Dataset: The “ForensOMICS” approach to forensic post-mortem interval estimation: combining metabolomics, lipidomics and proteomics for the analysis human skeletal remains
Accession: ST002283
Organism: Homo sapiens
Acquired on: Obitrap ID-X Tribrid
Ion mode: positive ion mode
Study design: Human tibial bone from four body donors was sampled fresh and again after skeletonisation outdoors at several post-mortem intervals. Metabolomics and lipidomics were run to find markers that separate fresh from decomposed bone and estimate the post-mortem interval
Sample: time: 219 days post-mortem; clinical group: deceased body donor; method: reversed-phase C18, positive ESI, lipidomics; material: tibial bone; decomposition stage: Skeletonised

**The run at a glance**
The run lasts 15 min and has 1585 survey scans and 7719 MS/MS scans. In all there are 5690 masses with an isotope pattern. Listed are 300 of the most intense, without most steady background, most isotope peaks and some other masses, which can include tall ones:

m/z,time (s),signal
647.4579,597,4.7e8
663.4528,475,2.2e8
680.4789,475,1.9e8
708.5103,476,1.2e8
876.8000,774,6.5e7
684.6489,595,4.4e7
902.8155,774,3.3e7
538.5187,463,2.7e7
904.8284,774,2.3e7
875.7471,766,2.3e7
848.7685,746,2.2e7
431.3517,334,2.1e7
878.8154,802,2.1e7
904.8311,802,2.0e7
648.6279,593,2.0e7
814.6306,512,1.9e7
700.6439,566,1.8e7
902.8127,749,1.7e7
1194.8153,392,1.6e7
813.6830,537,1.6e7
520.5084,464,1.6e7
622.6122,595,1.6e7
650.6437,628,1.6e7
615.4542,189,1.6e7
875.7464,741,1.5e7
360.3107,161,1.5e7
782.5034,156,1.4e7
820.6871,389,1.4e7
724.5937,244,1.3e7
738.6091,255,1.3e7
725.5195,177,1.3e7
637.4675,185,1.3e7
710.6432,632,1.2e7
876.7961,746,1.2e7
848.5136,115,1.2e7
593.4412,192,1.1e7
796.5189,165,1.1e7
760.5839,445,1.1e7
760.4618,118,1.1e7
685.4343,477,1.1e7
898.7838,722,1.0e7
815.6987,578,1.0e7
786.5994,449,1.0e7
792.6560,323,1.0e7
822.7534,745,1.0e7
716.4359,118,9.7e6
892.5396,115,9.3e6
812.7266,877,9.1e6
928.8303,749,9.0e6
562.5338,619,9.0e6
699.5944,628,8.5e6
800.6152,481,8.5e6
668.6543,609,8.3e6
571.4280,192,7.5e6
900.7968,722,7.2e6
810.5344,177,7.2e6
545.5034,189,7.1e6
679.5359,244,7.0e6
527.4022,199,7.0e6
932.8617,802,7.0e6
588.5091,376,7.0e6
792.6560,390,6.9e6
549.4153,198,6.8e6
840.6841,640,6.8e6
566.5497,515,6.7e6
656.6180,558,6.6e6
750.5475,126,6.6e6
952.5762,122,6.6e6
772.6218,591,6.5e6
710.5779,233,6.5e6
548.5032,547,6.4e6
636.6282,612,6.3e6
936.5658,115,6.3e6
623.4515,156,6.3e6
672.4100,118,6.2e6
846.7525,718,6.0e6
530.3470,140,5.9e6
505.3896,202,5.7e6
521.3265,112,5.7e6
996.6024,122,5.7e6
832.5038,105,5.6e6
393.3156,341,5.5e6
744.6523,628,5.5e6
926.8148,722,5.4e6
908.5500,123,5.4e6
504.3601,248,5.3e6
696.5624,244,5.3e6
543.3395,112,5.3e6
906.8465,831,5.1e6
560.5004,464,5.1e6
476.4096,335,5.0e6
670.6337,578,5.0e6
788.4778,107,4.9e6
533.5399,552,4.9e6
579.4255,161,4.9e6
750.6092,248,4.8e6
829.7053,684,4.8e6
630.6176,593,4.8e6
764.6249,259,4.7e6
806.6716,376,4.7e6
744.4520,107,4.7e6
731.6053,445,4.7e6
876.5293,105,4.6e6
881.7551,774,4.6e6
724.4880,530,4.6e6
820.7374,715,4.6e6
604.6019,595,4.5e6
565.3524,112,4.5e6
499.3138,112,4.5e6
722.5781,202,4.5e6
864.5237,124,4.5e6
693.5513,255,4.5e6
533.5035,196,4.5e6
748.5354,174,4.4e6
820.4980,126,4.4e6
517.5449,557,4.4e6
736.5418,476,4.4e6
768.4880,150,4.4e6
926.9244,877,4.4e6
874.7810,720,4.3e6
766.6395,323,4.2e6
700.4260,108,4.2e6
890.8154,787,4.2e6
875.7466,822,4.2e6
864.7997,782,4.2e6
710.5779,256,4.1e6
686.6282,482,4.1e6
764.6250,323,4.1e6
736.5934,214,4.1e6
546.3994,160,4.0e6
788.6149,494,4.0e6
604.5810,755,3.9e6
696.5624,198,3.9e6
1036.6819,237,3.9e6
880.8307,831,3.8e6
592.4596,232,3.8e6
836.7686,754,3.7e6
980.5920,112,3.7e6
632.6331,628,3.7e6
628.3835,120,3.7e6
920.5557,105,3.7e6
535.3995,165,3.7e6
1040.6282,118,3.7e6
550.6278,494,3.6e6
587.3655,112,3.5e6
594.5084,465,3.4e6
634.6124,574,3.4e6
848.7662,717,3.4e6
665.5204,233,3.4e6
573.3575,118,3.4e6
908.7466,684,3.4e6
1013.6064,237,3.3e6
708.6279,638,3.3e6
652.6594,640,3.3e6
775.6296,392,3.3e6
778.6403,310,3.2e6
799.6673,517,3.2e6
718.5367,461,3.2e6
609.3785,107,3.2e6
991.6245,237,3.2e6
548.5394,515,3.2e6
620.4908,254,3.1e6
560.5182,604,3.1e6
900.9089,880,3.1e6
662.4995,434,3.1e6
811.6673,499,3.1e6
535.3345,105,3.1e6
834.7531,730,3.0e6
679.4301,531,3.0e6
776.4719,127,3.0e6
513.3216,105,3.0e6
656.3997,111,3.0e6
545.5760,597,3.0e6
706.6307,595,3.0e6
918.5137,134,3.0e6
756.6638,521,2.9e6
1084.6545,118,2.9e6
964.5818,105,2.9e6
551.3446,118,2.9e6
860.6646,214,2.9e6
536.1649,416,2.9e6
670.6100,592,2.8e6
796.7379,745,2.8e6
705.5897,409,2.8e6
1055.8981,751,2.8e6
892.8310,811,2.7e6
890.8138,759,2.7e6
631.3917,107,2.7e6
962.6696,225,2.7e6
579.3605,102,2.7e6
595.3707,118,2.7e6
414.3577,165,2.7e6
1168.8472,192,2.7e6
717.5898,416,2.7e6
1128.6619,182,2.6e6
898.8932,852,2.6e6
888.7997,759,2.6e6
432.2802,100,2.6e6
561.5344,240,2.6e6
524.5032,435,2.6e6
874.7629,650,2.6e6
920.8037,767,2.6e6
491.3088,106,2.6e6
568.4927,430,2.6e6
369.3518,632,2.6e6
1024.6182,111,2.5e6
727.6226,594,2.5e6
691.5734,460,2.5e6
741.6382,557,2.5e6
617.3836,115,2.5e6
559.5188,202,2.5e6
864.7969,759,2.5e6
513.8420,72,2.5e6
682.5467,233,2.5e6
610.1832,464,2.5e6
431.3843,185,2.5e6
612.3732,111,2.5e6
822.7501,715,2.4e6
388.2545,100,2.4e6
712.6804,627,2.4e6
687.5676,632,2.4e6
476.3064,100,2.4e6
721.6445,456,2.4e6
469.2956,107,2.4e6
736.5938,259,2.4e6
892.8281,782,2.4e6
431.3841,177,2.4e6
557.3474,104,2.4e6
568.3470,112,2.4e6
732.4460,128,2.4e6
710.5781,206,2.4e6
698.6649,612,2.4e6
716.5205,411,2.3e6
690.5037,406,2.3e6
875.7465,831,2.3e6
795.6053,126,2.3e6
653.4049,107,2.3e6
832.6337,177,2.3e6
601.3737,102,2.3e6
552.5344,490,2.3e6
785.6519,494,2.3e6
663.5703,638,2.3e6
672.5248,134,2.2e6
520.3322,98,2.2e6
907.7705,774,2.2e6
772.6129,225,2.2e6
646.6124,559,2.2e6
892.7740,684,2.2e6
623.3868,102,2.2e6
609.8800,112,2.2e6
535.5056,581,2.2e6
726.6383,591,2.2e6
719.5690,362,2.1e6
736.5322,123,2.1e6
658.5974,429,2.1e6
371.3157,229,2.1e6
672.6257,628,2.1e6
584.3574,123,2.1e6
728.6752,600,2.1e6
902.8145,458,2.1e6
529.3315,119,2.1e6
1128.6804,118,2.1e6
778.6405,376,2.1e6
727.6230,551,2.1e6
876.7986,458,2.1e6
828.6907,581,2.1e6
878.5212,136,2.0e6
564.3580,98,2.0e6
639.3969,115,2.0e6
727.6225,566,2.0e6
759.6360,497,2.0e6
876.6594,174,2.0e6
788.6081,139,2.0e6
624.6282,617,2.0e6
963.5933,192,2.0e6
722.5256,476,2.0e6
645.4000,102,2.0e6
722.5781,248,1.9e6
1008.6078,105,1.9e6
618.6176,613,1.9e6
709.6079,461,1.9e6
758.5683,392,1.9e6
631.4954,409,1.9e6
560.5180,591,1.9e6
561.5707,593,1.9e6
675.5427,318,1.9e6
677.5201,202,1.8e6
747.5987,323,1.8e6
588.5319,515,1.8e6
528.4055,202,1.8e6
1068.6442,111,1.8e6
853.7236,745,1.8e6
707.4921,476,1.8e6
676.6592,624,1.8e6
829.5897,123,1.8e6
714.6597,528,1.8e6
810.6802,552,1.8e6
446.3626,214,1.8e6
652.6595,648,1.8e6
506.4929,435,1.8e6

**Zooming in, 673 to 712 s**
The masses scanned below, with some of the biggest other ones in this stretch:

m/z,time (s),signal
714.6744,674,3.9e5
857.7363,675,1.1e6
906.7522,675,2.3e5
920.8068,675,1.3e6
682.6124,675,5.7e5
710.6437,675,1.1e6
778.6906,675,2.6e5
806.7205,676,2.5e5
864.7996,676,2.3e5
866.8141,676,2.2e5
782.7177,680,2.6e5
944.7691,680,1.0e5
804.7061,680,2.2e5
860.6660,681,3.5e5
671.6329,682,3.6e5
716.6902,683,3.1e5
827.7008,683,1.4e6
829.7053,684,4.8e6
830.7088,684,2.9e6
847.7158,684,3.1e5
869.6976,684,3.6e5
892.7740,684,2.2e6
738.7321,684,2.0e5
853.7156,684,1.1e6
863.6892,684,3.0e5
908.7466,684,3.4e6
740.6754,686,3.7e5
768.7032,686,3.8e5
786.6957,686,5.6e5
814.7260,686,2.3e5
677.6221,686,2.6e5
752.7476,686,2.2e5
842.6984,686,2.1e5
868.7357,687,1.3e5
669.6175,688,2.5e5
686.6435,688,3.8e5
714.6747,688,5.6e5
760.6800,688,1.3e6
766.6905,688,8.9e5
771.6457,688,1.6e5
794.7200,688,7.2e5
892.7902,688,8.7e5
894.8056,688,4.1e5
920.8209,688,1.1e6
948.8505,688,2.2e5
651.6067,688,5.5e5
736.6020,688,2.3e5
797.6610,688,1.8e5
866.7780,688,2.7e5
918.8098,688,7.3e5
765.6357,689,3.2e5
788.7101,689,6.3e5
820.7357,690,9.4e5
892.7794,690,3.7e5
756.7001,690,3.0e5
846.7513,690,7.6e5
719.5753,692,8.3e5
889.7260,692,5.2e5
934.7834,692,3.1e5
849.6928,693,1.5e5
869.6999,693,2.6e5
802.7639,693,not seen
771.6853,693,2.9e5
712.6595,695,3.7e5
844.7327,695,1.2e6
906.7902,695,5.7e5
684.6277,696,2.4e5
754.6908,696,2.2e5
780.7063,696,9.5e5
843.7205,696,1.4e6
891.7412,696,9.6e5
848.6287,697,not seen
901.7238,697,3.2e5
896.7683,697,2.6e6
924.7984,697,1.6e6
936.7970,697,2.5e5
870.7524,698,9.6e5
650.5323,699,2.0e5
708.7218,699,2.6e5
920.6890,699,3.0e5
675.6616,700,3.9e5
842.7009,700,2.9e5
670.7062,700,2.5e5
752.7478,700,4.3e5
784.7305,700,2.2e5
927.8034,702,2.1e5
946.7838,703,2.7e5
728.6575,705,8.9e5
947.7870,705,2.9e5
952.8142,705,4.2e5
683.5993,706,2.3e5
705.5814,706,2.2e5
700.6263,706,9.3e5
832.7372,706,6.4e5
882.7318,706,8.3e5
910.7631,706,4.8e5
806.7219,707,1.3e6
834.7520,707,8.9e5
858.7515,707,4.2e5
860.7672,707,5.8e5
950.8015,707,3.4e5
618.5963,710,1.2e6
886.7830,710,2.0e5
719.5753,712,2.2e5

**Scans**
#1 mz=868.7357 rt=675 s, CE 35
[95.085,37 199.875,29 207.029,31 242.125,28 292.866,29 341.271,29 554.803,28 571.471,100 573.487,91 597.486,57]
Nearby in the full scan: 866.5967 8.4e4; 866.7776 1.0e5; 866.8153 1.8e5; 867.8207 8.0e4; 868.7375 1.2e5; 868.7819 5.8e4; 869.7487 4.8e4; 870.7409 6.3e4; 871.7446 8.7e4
The ion is C55H98NO6+.
Assigned peaks: m/z 597.486 C39H65O4+; m/z 573.487 C37H65O4+; m/z 571.471 C37H63O4+; m/z 341.271 C23H35NO+•; m/z 95.085 C7H11+

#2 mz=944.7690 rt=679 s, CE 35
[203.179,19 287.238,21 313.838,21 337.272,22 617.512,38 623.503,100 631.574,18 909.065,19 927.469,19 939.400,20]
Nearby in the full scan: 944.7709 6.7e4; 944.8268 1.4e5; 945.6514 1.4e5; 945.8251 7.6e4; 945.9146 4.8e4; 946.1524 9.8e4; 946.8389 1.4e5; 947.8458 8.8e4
Ion C61H102NO6+, likely [M+NH4]+ of C61H98O6; structure open. Class: Glycerolipids.
Assigned peaks: m/z 623.503 C41H67O4+; m/z 617.512 C39H69O5+; m/z 337.272 C21H37O3+; m/z 203.179 C15H23+

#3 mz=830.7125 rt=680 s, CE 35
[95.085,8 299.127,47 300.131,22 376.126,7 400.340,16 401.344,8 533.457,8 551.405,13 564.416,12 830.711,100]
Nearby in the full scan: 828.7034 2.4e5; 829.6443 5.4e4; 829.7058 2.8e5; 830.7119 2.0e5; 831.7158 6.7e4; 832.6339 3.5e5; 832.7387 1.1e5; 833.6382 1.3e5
Low-mass fragments fit 95.085 C7H11+.

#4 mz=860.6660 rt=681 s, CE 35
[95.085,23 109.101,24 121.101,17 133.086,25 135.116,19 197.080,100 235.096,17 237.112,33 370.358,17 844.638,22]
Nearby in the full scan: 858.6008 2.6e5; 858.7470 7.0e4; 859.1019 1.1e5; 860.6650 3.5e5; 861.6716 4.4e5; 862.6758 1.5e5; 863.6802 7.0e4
Low-mass fragments fit 135.116 C10H15+, 121.101 C9H13+, 109.101 C8H13+, 95.085 C7H11+.

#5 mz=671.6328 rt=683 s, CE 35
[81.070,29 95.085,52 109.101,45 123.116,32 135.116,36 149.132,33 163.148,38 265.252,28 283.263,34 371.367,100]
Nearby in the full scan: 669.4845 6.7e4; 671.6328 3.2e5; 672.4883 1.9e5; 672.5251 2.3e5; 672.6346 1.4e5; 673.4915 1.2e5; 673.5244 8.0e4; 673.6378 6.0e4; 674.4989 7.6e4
Best ion formula, uncertain: C45H83O3+.
Chance of each structure for C45H82O3 [M+H]+: CCCCCCC(O)CCCCCCCCCCC(=O)OC1CCC2(C)C(CCC3C2CCC2(C)C(C(C)CCCC(C)C)CCC32)C1 0.19; CCCCCCC(O)CCCCCCCCCCC(=O)OCC(C)CCCC(C)C1CCC2C3CCC4CCCCC4(C)C3CCC12C (in silico) 0.04; something else 0.77
Assigned peaks: m/z 371.367 C27H47+; m/z 283.263 C18H35O2+; m/z 265.252 C18H33O+; m/z 163.148 C12H19+; m/z 149.132 C11H17+; m/z 135.116 C10H15+; m/z 123.116 C9H15+; m/z 109.101 C8H13+; m/z 95.085 C7H11+; m/z 81.070 C6H9+

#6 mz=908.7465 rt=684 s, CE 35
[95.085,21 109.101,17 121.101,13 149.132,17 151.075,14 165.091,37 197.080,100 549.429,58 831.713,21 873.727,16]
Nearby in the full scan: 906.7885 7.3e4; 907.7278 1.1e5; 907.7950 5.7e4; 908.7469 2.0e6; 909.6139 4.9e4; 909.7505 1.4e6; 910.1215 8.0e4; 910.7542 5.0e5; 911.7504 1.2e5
Low-mass fragments fit 165.091 C10H13O2+, 151.075 C9H11O2+, 149.132 C11H17+, 121.101 C9H13+, 109.101 C8H13+, 95.085 C7H11+.

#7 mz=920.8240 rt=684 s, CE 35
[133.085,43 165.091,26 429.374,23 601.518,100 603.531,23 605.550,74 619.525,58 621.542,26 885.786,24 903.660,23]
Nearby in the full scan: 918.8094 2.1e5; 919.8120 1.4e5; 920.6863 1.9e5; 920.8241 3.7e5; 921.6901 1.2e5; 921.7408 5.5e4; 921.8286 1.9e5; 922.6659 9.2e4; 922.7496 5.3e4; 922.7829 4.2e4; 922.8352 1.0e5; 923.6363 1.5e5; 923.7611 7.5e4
The ion is C57H110NO7+. This scan alone may not settle the call.

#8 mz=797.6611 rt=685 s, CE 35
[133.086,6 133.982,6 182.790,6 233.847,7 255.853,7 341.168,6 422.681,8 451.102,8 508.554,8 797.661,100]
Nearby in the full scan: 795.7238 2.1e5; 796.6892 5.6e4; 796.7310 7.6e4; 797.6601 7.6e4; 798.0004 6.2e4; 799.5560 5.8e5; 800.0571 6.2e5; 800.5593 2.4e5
Best ion formula, uncertain: C49H90NaO6+. This scan alone may not settle the call.

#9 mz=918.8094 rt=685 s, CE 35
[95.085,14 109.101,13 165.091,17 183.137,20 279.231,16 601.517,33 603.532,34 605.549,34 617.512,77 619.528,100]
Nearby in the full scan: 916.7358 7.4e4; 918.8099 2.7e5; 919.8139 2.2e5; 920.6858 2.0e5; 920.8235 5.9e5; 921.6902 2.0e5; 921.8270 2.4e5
Ion C57H108NO7+, likely [M+NH4]+ of C57H104O7; structure open. Class: Glycerolipids.
Assigned peaks: m/z 619.528 C39H71O5+; m/z 617.512 C39H69O5+; m/z 605.549 C39H73O4+; m/z 603.532 C39H71O4+; m/z 601.517 C39H69O4+; m/z 279.231 C18H31O2+; m/z 183.137 C11H19O2+; m/z 165.091 C10H13O2+; m/z 109.101 C8H13+; m/z 95.085 C7H11+

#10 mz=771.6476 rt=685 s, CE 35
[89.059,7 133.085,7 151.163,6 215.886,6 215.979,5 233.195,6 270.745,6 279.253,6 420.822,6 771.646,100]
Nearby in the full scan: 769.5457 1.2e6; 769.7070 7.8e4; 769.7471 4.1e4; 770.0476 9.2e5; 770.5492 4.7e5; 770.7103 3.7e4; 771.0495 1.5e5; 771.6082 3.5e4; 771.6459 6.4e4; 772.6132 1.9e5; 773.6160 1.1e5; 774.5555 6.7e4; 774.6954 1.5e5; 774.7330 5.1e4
Best ion formula, uncertain: C47H88NaO6+. This scan alone may not settle the call. The spectrum may be mixed.

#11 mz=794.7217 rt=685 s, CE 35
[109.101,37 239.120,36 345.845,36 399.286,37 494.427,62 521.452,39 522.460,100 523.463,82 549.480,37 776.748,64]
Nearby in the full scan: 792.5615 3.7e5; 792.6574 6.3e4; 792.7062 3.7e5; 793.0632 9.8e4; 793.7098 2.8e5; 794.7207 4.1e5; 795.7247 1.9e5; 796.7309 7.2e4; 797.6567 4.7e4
The ion is C49H96NO6+.

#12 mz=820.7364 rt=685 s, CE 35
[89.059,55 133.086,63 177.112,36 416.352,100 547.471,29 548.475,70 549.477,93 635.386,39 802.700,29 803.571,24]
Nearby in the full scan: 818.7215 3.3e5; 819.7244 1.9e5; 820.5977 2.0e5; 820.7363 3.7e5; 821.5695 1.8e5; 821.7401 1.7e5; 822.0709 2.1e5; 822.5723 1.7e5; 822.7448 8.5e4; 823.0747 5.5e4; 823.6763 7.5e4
Best ion formula, uncertain: C51H98NO6+.
Assigned peaks: m/z 802.700 C51H94O6+•; m/z 547.471 C35H63O4+; m/z 416.352 C27H46NO2+

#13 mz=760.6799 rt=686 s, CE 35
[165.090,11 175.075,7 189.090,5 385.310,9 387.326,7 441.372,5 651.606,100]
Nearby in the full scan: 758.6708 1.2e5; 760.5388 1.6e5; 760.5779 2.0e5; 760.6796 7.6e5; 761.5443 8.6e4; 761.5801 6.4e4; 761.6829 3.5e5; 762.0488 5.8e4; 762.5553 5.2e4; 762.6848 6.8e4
Ion C48H90NO5+, likely [M+NH4]+ of C48H86O5; structure open. Class: Prenol lipids.
Assigned peaks: m/z 651.606 C45H79O2+; m/z 387.326 C26H43O2+; m/z 385.310 C26H41O2+; m/z 189.090 C12H13O2+; m/z 175.075 C11H11O2+; m/z 165.090 C10H13O2+

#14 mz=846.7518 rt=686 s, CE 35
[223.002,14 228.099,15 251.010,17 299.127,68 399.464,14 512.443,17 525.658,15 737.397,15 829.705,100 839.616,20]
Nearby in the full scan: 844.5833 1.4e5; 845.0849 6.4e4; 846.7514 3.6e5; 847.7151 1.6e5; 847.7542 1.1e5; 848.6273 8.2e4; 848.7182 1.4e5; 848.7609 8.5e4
Best ion formula, uncertain: C53H100NO6+. This scan alone may not settle the call. Some main peaks are unassigned, so the spectrum may be mixed.

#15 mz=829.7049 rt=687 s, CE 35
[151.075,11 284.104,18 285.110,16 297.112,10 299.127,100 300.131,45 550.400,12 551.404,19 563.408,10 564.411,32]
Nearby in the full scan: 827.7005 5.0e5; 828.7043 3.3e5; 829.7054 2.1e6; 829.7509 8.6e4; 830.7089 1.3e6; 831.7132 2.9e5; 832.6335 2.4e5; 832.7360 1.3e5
Best ion formula, uncertain: C56H93O4+.
Assigned peaks: m/z 563.408 C37H55O4+; m/z 550.400 C36H54O4+•; m/z 299.127 C18H19O4+; m/z 297.112 C18H17O4+; m/z 284.104 C17H16O4+•; m/z 151.075 C9H11O2+

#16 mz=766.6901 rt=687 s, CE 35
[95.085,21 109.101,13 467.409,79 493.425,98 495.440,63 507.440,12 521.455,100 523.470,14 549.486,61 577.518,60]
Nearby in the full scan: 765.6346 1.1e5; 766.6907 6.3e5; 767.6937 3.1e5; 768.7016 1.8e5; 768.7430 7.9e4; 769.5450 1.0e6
[M+NH4]+ of TG 44:1, C47H88O6 (rule-based lipid annotation).
Assigned peaks: m/z 577.518 C37H69O4+; m/z 549.486 C35H65O4+; m/z 523.470 C33H63O4+; m/z 521.455 C33H61O4+; m/z 507.440 C32H59O4+; m/z 495.440 C31H59O4+; m/z 493.425 C31H57O4+; m/z 467.409 C29H55O4+; m/z 109.101 C8H13+; m/z 95.085 C7H11+

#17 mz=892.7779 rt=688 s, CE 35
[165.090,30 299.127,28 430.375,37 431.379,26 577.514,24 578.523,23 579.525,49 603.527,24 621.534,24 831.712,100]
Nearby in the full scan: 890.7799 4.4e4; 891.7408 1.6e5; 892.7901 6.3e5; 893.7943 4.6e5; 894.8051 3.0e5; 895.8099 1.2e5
Unassigned.

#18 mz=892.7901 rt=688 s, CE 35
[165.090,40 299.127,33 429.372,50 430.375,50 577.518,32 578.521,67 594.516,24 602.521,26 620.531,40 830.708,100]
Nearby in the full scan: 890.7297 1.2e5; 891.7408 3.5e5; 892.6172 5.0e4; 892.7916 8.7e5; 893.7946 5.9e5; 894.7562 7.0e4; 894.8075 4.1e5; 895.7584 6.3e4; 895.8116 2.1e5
No annotation.

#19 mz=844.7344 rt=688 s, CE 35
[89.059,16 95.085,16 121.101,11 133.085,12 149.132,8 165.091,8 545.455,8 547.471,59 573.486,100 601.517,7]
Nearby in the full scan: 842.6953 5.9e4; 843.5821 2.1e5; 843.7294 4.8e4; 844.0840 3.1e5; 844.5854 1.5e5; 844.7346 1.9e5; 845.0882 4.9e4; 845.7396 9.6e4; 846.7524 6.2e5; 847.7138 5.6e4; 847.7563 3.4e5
Ion C53H98NO6+, likely [M+NH4]+ of C53H94O6; structure open. Class: Glycerolipids. This scan alone may not settle the call. The spectrum may be mixed.
Assigned peaks: m/z 601.517 C39H69O4+; m/z 573.486 C37H65O4+; m/z 547.471 C35H63O4+; m/z 545.455 C35H61O4+; m/z 165.091 C10H13O2+; m/z 149.132 C11H17+; m/z 121.101 C9H13+; m/z 95.085 C7H11+

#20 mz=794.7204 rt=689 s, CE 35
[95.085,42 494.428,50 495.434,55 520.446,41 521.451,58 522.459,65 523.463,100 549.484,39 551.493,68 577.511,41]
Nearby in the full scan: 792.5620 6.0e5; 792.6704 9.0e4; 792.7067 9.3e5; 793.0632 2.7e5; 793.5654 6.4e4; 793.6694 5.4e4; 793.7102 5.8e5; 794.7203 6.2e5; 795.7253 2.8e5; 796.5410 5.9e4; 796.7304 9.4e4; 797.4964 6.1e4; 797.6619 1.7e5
The ion is C49H96NO6+.

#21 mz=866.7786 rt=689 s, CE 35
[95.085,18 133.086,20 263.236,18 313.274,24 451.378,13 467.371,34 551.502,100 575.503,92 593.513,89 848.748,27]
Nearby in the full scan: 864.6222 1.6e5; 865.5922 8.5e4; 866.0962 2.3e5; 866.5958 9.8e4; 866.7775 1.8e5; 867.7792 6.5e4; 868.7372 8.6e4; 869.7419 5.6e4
Best ion formula, uncertain: C53H104NO7+.
Assigned peaks: m/z 593.513 C37H69O5+; m/z 551.502 C35H67O4+; m/z 467.371 C28H51O5+; m/z 451.378 C28H51O4+; m/z 263.236 C18H31O+; m/z 95.085 C7H11+

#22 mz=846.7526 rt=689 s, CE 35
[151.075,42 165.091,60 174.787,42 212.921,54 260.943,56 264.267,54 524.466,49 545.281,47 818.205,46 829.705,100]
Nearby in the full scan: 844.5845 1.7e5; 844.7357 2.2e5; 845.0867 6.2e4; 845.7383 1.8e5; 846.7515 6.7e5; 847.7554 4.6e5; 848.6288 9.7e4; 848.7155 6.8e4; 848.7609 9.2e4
Best ion formula, uncertain: C53H100NO6+. Some main peaks are unassigned, so the spectrum may be mixed.

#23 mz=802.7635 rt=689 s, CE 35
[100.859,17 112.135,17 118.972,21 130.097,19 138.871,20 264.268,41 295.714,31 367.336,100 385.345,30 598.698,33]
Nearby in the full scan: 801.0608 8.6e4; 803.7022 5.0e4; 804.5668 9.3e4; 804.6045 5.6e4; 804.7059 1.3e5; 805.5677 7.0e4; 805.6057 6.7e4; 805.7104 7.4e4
Best ion formula, uncertain: C52H100NO4+. This scan alone may not settle the call.

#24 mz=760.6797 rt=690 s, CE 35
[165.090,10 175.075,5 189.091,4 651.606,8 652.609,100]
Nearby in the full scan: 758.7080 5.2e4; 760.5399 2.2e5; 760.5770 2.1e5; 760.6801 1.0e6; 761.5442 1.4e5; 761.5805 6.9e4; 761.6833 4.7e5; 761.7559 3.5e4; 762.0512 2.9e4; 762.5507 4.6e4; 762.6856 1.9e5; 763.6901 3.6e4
The ion is C48H90NO5+. This scan alone may not settle the call.

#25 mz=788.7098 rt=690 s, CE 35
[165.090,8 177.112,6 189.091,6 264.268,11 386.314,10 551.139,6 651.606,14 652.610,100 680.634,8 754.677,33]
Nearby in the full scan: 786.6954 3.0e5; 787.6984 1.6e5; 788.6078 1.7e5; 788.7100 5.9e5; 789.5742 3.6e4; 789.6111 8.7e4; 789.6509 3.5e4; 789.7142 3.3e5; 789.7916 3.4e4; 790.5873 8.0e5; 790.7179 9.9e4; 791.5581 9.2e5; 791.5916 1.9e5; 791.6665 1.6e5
Best ion formula, uncertain: C50H94NO5+. This scan alone may not settle the call.

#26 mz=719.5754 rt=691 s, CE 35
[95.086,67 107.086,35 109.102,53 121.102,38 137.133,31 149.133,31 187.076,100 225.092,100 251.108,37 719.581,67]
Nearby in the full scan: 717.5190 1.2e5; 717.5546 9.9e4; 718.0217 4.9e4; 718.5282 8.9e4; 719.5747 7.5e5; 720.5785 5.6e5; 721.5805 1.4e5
No confident match or formula.

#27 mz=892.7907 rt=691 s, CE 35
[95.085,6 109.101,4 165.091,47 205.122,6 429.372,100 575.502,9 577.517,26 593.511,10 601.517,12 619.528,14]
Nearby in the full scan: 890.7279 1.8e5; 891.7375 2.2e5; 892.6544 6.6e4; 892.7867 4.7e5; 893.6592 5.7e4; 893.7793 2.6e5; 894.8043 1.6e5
Ion C55H106NO7+, likely [M+NH4]+ of C55H102O7; structure open. Class: Glycerolipids. This scan alone may not settle the call.
Assigned peaks: m/z 619.528 C39H71O5+; m/z 593.511 C37H69O5+; m/z 577.517 C37H69O4+; m/z 575.502 C37H67O4+; m/z 429.372 C29H49O2+; m/z 205.122 C13H17O2+; m/z 165.091 C10H13O2+; m/z 109.101 C8H13+; m/z 95.085 C7H11+

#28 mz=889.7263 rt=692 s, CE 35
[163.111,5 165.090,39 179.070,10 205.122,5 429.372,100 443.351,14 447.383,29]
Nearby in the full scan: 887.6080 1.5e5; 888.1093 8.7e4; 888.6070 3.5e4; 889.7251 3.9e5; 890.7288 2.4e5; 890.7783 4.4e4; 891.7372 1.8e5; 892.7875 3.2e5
Best ion formula, uncertain: C58H97O6+.
Assigned peaks: m/z 447.383 C29H51O3+; m/z 443.351 C29H47O3+; m/z 429.372 C29H49O2+; m/z 205.122 C13H17O2+; m/z 179.070 C10H11O3+; m/z 165.090 C10H13O2+; m/z 163.111 C11H15O+

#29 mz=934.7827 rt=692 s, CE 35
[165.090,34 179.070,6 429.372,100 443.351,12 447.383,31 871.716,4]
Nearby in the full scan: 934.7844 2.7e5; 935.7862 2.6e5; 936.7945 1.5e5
[M+NH4]+ of C60H100O6; a weak lead is Cc1c(C)c2c(c(C)c1O)CC(CC(=O)OC1Cc3c(C)c(O)c(C)c(C)c3OC1(C)CCCC(C)CCCC(C)CCCC(C)C)C(C)(CCCC(C)CCCC(C)CCCC(C)C)O2 or something close to it. Class: Prenol lipids.
Chance of each structure for C60H100O6 [M+NH4]+: Cc1c(C)c2c(c(C)c1O)CC(CC(=O)OC1Cc3c(C)c(O)c(C)c(C)c3OC1(C)CCCC(C)CCCC(C)CCCC(C)C)C(C)(CCCC(C)CCCC(C)CCCC(C)C)O2 0.31; something else 0.69
Assigned peaks: m/z 871.716 C58H95O5+; m/z 447.383 C29H51O3+; m/z 443.351 C29H47O3+; m/z 429.372 C29H49O2+; m/z 179.070 C10H11O3+; m/z 165.090 C10H13O2+

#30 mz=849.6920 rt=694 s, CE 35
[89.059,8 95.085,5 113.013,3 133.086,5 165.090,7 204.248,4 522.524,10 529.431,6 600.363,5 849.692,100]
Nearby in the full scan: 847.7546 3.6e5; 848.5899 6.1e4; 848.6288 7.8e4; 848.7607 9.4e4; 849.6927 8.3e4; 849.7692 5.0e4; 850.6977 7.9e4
Best ion formula, uncertain: C53H94NaO6+. This scan alone may not settle the call.

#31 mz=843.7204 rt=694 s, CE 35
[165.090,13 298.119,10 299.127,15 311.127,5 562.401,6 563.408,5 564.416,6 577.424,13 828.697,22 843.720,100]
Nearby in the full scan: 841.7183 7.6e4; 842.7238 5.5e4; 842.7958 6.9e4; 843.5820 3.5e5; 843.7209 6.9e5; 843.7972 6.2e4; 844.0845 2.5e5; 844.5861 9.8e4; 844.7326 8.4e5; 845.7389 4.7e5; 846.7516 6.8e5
Unassigned.

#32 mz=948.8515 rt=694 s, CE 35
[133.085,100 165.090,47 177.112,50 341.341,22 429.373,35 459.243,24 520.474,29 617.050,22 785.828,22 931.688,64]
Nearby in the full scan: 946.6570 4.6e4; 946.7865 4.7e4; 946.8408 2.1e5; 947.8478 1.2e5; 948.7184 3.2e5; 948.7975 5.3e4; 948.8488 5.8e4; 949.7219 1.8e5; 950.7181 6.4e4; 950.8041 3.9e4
Not annotated. The spectrum may be mixed.

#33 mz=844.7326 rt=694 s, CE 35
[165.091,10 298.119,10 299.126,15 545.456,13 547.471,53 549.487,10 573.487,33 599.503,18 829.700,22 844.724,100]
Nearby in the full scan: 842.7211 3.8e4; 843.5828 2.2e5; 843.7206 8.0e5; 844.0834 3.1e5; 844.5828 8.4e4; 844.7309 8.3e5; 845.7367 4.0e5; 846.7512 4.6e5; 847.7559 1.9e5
Low-mass fragments fit 165.091 C10H13O2+.

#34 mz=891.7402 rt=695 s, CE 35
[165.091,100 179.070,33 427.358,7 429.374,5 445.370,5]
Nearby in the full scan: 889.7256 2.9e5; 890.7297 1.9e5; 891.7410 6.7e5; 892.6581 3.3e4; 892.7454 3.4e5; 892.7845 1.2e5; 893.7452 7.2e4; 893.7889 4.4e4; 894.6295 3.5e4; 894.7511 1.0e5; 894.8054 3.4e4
Best ion formula, uncertain: C56H100NaO6+. This ion alone may not settle the call.
Assigned peaks: m/z 179.070 C10H11O3+; m/z 165.091 C10H13O2+

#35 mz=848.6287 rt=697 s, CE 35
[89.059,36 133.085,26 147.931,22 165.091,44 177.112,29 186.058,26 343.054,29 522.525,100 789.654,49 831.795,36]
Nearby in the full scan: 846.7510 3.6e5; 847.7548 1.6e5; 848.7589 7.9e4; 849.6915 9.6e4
Low-mass fragments fit 165.091 C10H13O2+, 89.059 C4H9O2+. Often a marker: 89.059 (polyethylene glycol unit); isomers are possible.

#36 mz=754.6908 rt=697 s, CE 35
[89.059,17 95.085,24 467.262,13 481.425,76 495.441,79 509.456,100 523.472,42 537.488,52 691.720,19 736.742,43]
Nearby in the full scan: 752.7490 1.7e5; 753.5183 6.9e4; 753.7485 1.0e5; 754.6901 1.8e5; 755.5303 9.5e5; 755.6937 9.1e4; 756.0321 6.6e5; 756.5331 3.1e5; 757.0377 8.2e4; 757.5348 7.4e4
Level 3: TG 43:0 | C46H88O6 | [M+NH4]+.
Assigned peaks: m/z 537.488 C34H65O4+; m/z 523.472 C33H63O4+; m/z 509.456 C32H61O4+; m/z 495.441 C31H59O4+; m/z 481.425 C30H57O4+; m/z 95.085 C7H11+

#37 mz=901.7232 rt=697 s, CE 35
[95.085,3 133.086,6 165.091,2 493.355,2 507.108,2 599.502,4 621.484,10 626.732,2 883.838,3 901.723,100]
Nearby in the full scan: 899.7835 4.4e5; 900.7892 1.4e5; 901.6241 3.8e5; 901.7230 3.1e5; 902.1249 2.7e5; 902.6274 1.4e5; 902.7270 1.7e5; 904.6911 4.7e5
Best ion formula, uncertain: C57H98NaO6+. The spectrum may be mixed.
Assigned peaks: m/z 901.723 C57H98NaO6+ (precursor); m/z 599.502 C39H67O4+; m/z 165.091 C10H13O2+; m/z 95.085 C7H11+

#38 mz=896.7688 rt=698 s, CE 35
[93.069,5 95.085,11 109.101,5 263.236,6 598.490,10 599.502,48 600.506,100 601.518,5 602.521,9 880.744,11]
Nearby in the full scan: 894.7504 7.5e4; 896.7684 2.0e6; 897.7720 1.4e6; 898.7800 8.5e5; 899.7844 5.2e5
Level 3: TG 54:6 | C57H98O6 | [M+NH4]+.
Assigned peaks: m/z 601.518 C39H69O4+; m/z 599.502 C39H67O4+; m/z 263.236 C18H31O+; m/z 109.101 C8H13+; m/z 95.085 C7H11+; m/z 93.069 C7H9+

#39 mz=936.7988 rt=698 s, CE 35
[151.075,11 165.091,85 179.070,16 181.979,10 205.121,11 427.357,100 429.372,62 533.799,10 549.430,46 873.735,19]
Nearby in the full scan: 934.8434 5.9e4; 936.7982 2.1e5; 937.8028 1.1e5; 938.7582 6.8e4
Low-mass fragments fit 165.091 C10H13O2+, 151.075 C9H11O2+.

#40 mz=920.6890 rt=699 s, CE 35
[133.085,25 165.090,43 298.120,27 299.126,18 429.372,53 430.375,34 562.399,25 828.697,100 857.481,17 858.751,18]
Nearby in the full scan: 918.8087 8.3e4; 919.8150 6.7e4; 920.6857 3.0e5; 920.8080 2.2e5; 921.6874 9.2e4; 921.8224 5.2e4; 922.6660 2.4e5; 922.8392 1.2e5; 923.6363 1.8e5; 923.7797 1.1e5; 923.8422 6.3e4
Best ion formula, uncertain: C59H95KNO4+. This ion alone may not settle the call.

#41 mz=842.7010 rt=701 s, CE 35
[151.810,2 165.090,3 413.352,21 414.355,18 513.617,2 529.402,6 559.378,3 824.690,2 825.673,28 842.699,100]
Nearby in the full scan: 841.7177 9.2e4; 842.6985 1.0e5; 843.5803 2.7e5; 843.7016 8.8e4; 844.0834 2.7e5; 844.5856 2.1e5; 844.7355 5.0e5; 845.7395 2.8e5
Losses from the precursor: NH3 to 825.673.

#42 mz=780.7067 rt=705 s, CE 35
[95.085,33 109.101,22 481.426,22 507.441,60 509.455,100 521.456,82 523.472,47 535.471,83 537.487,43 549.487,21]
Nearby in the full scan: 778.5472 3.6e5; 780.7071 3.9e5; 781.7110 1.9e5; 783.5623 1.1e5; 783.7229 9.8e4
Lipid: TG 45:1 (C48H90O6, [M+NH4]+).
Assigned peaks: m/z 549.487 C35H65O4+; m/z 537.487 C34H65O4+; m/z 535.471 C34H63O4+; m/z 523.472 C33H63O4+; m/z 521.456 C33H61O4+; m/z 509.455 C32H61O4+; m/z 507.441 C32H59O4+; m/z 109.101 C8H13+; m/z 95.085 C7H11+

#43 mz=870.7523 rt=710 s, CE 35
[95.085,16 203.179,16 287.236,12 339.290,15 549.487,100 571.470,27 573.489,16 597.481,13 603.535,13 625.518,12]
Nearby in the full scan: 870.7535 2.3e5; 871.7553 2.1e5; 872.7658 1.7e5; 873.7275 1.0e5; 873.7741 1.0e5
Best ion formula, uncertain: C55H100NO6+.
Assigned peaks: m/z 625.518 C41H69O4+; m/z 603.535 C39H71O4+; m/z 571.470 C37H63O4+; m/z 549.487 C35H65O4+; m/z 339.290 C24H37N+•; m/z 287.236 C20H31O+; m/z 203.179 C15H23+; m/z 95.085 C7H11+

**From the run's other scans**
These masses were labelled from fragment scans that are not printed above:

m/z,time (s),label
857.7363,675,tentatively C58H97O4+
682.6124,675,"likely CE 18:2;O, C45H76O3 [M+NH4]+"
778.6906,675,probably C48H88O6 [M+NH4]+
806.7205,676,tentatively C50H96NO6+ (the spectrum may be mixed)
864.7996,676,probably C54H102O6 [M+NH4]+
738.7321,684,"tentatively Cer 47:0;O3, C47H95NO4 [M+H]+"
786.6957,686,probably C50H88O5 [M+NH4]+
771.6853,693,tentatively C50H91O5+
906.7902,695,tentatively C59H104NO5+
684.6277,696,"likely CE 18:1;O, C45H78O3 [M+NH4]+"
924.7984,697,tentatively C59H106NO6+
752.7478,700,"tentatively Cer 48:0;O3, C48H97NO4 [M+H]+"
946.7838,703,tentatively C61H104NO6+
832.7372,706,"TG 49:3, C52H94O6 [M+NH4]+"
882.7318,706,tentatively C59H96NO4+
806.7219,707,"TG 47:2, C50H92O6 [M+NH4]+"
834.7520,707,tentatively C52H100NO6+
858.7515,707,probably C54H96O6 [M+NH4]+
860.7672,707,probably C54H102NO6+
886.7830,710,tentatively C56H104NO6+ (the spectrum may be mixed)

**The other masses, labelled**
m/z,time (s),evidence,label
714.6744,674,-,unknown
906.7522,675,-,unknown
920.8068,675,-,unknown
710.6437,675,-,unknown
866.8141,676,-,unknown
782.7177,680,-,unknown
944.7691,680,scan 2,probably C61H98O6 [M+NH4]+
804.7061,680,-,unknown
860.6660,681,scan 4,unknown
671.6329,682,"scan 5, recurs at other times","tentatively C45H83O3+ (perhaps background, or a peak's tail)"
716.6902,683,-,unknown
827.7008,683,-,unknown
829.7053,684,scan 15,tentatively C56H93O4+
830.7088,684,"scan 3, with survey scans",probably an isotope peak of 829.7053
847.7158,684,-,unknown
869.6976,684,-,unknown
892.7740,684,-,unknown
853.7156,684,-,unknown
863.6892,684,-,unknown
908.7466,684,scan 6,unknown
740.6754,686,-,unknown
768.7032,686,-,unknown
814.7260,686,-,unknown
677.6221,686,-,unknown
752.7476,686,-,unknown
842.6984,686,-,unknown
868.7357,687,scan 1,C55H98NO6+
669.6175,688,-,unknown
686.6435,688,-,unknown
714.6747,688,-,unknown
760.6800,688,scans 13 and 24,probably C48H86O5 [M+NH4]+
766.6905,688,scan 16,"TG 44:1, C47H88O6 [M+NH4]+"
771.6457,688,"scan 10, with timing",probably [M+Na]+ of the molecule that gives 766.6905 (TG 44:1)
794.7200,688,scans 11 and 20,probably C49H96NO6+
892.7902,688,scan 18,unknown
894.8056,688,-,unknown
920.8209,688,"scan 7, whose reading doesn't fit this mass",unknown
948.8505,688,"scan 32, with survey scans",probably an isotope peak of 946.8409
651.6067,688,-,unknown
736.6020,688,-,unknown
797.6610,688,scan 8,tentatively C49H90NaO6+
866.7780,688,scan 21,tentatively C53H104NO7+
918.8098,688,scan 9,probably C57H104O7 [M+NH4]+
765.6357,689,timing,probably [M+Na]+ of the molecule that gives 760.6800 (C48H86O5)
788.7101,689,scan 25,tentatively C50H94NO5+
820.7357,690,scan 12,tentatively C51H98NO6+
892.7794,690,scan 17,unknown
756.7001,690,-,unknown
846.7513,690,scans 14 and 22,tentatively C53H100NO6+ (the spectrum may be mixed)
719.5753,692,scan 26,unknown
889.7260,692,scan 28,tentatively C58H97O6+
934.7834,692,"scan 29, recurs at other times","tentatively Cc1c(C)c2c(c(C)c1O)CC(CC(=O)OC1Cc3c(C)c(O)c(C)c(C)c3OC1(C)CCCC(C)CCCC(C)CCCC(C)C)C(C)(CCCC(C)CCCC(C)CCCC(C)C)O2 or an isomer, C60H100O6 [M+NH4]+ (perhaps background, or a peak's tail)"
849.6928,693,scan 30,tentatively C53H94NaO6+
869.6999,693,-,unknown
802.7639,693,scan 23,"tentatively C52H100NO4+ (not in the survey scan, so doubtful)"
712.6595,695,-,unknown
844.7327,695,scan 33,unknown
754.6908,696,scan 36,"TG 43:0, C46H88O6 [M+NH4]+"
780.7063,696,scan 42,"TG 45:1, C48H90O6 [M+NH4]+"
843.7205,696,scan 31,unknown
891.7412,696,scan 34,tentatively C56H100NaO6+
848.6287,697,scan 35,unknown
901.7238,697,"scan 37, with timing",probably [M+Na]+ of the molecule that gives 896.7683 (TG 54:6)
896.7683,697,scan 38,"TG 54:6, C57H98O6 [M+NH4]+"
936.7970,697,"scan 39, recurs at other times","unknown (perhaps background, or a peak's tail)"
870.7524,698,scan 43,tentatively C55H100NO6+
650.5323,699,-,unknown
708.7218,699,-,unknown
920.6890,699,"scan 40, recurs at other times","tentatively C59H95KNO4+ (perhaps background, or a peak's tail)"
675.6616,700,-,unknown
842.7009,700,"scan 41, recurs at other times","unknown (perhaps background, or a peak's tail)"
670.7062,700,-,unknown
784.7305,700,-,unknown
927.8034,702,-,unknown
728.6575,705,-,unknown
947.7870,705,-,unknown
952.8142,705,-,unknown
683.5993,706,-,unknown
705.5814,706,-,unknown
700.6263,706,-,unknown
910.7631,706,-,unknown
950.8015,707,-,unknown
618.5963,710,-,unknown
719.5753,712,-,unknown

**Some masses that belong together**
- At 688 s, 2 masses probably come from one molecule, TG 44:1 (C47H88O6): 766.6905 [M+NH4]+ and 771.6457 [M+Na]+.
- At 688 s, 2 masses probably come from one molecule, C48H86O5: 760.6800 [M+NH4]+ and 765.6357 [M+Na]+.
- At 697 s, 2 masses probably come from one molecule, TG 54:6 (C57H98O6): 896.7683 [M+NH4]+ and 901.7238 [M+Na]+.